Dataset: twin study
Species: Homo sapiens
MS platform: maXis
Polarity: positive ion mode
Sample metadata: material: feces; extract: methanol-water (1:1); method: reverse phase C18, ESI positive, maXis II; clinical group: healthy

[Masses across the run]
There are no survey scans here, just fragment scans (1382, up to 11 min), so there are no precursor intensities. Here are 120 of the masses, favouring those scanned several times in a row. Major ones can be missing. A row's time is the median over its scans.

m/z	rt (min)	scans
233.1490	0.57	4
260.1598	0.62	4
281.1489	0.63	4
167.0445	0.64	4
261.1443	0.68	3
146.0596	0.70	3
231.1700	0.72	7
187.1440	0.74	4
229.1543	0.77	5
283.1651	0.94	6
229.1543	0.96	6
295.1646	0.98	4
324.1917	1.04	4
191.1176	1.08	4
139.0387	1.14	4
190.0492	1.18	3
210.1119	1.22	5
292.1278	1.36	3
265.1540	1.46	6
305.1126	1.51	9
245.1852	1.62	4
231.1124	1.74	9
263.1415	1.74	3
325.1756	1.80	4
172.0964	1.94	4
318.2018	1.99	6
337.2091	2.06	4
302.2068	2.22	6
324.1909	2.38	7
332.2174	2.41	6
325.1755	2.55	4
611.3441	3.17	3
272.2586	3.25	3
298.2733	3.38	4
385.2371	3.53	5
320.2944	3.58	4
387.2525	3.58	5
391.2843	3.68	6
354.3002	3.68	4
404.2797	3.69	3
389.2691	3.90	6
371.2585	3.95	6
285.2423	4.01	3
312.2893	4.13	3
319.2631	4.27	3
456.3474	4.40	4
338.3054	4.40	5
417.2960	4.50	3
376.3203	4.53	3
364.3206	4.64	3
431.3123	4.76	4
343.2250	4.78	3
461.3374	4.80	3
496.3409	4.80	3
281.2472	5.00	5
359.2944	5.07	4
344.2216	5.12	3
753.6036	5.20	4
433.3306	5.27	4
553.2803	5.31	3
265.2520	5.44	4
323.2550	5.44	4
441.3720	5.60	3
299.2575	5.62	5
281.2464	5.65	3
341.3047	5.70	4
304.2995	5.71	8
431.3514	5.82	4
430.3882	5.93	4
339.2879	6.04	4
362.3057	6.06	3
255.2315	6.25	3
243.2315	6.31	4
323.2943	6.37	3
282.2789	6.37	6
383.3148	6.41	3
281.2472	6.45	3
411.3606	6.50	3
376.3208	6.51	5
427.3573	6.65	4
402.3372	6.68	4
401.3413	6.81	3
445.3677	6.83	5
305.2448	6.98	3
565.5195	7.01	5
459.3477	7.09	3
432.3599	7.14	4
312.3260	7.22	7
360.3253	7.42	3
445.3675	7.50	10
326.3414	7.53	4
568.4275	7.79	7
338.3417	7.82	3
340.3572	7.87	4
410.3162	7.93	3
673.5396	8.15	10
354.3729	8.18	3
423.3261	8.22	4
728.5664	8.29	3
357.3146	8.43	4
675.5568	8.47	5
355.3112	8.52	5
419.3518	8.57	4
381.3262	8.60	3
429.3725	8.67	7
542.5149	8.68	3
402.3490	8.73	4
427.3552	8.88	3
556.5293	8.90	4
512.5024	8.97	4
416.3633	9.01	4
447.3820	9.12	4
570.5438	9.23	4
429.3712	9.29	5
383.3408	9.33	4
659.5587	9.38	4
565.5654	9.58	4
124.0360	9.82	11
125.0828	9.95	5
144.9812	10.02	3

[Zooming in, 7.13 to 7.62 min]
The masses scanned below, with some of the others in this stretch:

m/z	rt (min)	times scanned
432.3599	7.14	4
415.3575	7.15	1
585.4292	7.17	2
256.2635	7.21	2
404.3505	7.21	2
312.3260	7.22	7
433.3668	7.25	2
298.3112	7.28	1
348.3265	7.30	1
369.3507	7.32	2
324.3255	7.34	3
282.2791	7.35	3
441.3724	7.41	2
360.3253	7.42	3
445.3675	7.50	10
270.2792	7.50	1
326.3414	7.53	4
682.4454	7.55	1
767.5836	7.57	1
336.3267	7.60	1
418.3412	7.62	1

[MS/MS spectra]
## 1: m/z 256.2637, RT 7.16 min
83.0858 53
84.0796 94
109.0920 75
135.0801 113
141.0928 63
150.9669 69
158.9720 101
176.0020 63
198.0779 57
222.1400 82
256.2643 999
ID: Best ion formula, uncertain: C16H34NO+.

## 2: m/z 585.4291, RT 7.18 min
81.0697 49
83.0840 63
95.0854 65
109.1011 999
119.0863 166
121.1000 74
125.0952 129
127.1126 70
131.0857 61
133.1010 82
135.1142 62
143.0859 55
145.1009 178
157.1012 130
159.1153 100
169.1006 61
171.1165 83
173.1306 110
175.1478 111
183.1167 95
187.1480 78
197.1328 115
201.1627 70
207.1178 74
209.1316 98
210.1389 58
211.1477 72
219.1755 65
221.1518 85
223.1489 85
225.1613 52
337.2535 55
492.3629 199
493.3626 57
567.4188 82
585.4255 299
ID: Level 3: C40H56O3 | [M+H]+ | Antheraxanthin or isomer | CC(C=CC=C(C)C=CC1=C(C)CC(O)CC1(C)C)=CC=CC=C(C)C=CC=C(C)C=CC12OC1(C)CC(O)CC2(C)C. (Lipids and lipid-like molecules / Prenol lipids).
Peaks: 585.4255 precursor; 223.1489 C17H19+; 221.1518 C14H21O2+; 211.1477 C16H19+; 209.1316 C16H17+; 207.1178 C16H15+; 201.1627 C15H21+; 197.1328 C15H17+; 187.1480 C14H19+; 183.1167 C14H15+; 175.1478 C13H19+; 171.1165 C13H15+; 169.1006 C13H13+; 157.1012 C12H13+; 145.1009 C11H13+; 143.0859 C11H11+; 133.1010 C10H13+; 131.0857 C10H11+; 121.1000 C9H13+; 119.0863 C9H11+; 109.1011 C8H13+; 95.0854 C7H11+

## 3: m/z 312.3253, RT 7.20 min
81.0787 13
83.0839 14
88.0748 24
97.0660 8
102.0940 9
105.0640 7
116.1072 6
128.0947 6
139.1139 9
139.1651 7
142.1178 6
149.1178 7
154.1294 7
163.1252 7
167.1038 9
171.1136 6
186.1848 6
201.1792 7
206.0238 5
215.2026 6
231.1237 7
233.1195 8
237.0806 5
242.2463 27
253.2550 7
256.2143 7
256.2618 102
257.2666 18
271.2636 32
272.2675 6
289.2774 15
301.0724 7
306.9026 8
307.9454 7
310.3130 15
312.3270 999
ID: Ion C20H42NO+, likely [M+H]+ of C20H41NO; structure open.
Peaks: 312.3270 precursor; 256.2618 C16H34NO+ (loss of C4H8); 242.2463 C15H32NO+ (loss of C5H10); 186.1848 C11H24NO+ (loss of C9H18); 116.1072 C6H14NO+ (loss of C14H28); 88.0748 C4H10NO+
Ranked candidates for C20H41NO [M+H]+: N-butylhexadecanamide, CCCCCCCCCCCCCCCC(=O)NCCCC (12%); something else (88%)

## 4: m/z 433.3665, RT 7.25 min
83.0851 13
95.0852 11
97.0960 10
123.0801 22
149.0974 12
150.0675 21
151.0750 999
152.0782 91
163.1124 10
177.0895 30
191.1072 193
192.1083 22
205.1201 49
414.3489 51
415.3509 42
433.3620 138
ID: Ion C28H49O3+, likely [M+H]+ of C28H48O3; structure open. Likely class: Prenol lipids.
Peaks: 433.3620 precursor; 191.1072 C12H15O2+; 151.0750 C9H11O2+

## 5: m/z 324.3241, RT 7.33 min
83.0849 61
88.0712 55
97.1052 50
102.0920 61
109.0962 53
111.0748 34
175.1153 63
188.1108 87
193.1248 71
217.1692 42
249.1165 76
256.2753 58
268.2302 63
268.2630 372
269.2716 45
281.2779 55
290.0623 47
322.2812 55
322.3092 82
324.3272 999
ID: Best ion formula, uncertain: C21H42NO+. A better scan would help confirm this.

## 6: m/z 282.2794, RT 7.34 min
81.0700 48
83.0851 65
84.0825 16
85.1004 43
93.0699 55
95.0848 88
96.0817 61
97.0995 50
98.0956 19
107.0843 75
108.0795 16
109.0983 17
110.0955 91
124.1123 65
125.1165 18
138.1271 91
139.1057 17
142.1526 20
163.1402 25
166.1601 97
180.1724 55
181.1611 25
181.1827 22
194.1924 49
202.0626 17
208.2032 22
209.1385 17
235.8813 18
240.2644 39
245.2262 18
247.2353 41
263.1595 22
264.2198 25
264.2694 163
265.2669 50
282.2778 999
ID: Ion formula C18H36NO+; adduct and structure open.
Peaks: 282.2778 precursor; 264.2694 C18H34N+ (loss of H2O); 138.1271 C9H16N+ (loss of C9H20O); 124.1123 C8H14N+ (loss of C10H22O); 110.0955 C7H12N+ (loss of C11H24O); 108.0795 C7H10N+; 107.0843 C8H11+; 98.0956 C6H12N+ (loss of C12H24O); 96.0817 C6H10N+ (loss of C12H26O); 95.0848 C7H11+ (loss of C11H25NO); 93.0699 C7H9+; 85.1004 C6H13+ (loss of C12H23NO); 83.0851 C6H11+ (loss of C12H25NO); 81.0700 C6H9+
Ranked candidates for C18H35NO [M+H]+: N#CCCCCCCCCCCCCCCCCCO (in silico) (7%); N-cyclooctadecylidenehydroxylamine, ON=C1CCCCCCCCCCCCCCCCC1 (4%); something else (89%)

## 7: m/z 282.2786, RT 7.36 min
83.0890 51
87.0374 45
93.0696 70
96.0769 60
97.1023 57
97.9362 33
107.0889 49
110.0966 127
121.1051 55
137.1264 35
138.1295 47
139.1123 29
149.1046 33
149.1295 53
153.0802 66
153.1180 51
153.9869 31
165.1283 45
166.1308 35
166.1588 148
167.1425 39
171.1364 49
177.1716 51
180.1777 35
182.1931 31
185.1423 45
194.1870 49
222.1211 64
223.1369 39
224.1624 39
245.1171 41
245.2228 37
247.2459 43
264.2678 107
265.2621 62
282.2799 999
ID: Ion formula C18H36NO+; adduct and structure open.

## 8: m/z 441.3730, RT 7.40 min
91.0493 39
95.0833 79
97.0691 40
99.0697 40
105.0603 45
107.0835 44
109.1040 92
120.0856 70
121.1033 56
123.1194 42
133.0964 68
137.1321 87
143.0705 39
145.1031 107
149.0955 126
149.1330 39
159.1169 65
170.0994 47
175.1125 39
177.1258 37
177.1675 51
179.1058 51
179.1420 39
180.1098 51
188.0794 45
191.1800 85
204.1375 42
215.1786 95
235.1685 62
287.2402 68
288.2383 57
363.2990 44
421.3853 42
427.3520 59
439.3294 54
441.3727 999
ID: Ion formula C30H49O2+; adduct and structure open.

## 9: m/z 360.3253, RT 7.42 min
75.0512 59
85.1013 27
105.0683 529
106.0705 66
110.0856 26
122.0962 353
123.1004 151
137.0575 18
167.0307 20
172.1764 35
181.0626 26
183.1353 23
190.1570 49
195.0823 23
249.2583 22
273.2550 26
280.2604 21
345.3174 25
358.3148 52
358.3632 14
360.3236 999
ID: Best ion formula, uncertain: C24H42NO+. A better scan would help confirm this.

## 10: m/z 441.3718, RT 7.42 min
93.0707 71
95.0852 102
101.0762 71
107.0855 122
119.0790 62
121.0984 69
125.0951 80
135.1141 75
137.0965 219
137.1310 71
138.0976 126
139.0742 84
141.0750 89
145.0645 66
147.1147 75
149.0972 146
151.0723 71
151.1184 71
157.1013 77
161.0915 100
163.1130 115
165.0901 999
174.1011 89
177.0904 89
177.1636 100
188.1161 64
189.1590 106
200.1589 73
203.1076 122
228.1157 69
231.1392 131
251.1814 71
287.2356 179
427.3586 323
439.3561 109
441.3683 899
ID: Ion formula C30H49O2+; adduct and structure open.
Peaks: 441.3683 precursor; 427.3586 C29H47O2+ (loss of CH2); 287.2356 C20H31O+ (loss of C10H18O); 203.1076 C13H15O2+; 177.1636 C13H21+; 177.0904 C11H13O2+; 165.0901 C10H13O2+; 157.1013 C12H13+; 145.0645 C10H9O+; 139.0742 C8H11O2+; 137.0965 C9H13O+; 125.0951 C8H13O+; 107.0855 C8H11+; 95.0852 C7H11+; 93.0707 C7H9+
Ranked candidates for C30H48O2 [M+H]+: C#CC1(CCCC(C)CCCC(C)CCCC(C)C)CCc2c(C)c(O)c(C)c(C)c2O1 (6%); 11-oxo-beta-amyrin, CC1(C)CCC2(C)CCC3(C)C(=CC(=O)C4C5(C)CCC(O)C(C)(C)C5CCC43C)C2C1 (4%); something else (90%)

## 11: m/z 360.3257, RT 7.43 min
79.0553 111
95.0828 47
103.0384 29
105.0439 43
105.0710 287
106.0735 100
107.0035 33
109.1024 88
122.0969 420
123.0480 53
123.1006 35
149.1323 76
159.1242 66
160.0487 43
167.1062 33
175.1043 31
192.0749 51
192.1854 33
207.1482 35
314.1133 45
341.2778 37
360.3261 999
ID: Best ion formula, uncertain: C24H42NO+. A better scan would help confirm this.

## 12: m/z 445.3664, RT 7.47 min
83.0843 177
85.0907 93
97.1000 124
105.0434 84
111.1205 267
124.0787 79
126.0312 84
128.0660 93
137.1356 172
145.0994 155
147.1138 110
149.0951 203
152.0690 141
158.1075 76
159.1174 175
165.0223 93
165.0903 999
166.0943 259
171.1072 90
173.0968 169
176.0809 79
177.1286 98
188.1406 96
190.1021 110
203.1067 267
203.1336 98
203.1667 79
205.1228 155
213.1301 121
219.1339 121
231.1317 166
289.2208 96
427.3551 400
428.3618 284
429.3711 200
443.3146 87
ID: Ion formula C29H49O3+; adduct and structure open.
Peaks: 428.3618 C29H48O2+•; 427.3551 C29H47O2+ (loss of H2O); 205.1228 C13H17O2+; 203.1067 C13H15O2+; 173.0968 C12H13O+; 165.0903 C10H13O2+; 159.1174 C12H15+; 149.0951 C10H13O+; 97.1000 C7H13+; 83.0843 C6H11+

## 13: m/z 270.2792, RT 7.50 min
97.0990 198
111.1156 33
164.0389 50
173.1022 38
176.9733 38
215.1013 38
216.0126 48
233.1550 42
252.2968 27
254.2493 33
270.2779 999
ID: Best ion formula, uncertain: C17H36NO+. May be an in-source fragment.

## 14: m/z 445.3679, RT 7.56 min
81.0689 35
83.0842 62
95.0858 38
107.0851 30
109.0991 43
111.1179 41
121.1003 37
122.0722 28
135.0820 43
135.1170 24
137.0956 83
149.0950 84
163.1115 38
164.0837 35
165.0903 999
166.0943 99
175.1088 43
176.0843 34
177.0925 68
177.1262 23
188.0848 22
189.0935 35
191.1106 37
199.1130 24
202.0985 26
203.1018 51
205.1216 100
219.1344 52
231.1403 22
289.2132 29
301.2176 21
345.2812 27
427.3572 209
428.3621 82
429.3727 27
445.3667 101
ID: Ion C29H49O3+, likely [M+H]+ of C29H48O3; structure open. Likely class: Prenol lipids.
Peaks: 445.3667 precursor; 427.3572 C29H47O2+ (loss of H2O); 205.1216 C13H17O2+; 165.0903 C10H13O2+; 149.0950 C10H13O+; 137.0956 C9H13O+
Ranked candidates for C29H48O3 [M+H]+: Cc1c(C)c2c(c(C)c1O)CC(=O)C(C)(CCCC(C)CCCC(C)CCCC(C)C)O2 (9%); Cc1c(C)c2c(c(C)c1O)CCC(C)(CCCC(C)CCCC(C)CCCC1(C)CO1)O2 (in silico) (7%); Cc1c(C)c2c(c(C)c1O)CCC(C)(CCCC(C)CCCC(C)CCC1OC1(C)C)O2 (in silico) (3%); something else (81%)

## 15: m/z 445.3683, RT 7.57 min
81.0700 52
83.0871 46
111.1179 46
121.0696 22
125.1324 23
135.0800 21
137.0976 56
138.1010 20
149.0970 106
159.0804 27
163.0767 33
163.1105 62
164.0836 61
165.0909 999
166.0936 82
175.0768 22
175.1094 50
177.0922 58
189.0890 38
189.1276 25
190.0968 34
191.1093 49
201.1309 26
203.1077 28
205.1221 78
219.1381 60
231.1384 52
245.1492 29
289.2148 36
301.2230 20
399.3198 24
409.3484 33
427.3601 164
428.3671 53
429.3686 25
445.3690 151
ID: Ion C29H49O3+, likely [M+H]+ of C29H48O3; structure open. Likely class: Prenol lipids.
Peaks: 445.3690 precursor; 231.1384 C15H19O2+; 219.1381 C14H19O2+; 205.1221 C13H17O2+; 165.0909 C10H13O2+; 163.1105 C11H15O+; 81.0700 C6H9+
Ranked candidates for C29H48O3 [M+H]+: Cc1c(C)c2c(c(C)c1O)CC(=O)C(C)(CCCC(C)CCCC(C)CCCC(C)C)O2 (9%); Cc1c(C)c2c(c(C)c1O)CCC(C)(CCCC(C)CCCC(C)CCCC1(C)CO1)O2 (in silico) (7%); Cc1c(C)c2c(c(C)c1O)CCC(C)(CCCC(C)CCCC(C)CCC1OC1(C)C)O2 (in silico) (3%); something else (81%)

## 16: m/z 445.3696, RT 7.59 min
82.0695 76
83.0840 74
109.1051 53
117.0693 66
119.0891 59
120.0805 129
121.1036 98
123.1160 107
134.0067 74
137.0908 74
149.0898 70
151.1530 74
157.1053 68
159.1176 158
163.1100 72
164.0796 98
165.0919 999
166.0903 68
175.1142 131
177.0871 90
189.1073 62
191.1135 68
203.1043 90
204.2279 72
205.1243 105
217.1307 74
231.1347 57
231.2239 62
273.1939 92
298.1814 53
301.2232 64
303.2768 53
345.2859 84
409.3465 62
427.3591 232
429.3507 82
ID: Losses from the precursor: H2O to 427.3591. Tentative formulas, best first: C29H49O3+ 0.58; C26H53O3S+ 0.42. Assuming C29H49O3+: assigned product ions: 427.3591 C29H47O2+, 409.3465 C29H45O+, 165.0919 C10H13O2+, 159.1176 C12H15+, 123.1160 C9H15+, 117.0693 C9H9+.

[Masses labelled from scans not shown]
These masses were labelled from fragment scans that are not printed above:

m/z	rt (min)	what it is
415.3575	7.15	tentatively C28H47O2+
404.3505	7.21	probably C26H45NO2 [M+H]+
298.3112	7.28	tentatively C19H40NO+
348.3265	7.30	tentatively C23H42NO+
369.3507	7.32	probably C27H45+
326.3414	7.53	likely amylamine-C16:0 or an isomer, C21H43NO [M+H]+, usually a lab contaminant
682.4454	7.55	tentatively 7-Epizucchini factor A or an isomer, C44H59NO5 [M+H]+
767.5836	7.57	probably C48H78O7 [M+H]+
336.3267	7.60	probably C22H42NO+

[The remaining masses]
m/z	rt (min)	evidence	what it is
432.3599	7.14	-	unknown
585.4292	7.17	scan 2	tentatively Antheraxanthin or an isomer, C40H56O3 [M+H]+
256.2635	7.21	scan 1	tentatively C16H34NO+
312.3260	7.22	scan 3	probably C20H41NO [M+H]+
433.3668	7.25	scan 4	probably C28H48O3 [M+H]+
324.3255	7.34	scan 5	tentatively C21H42NO+
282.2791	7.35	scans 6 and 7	C18H36NO+
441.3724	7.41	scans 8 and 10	probably C30H49O2+
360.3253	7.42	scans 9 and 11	tentatively C24H42NO+
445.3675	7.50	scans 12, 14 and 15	probably C29H48O3 [M+H]+
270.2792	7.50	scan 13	tentatively C17H36NO+
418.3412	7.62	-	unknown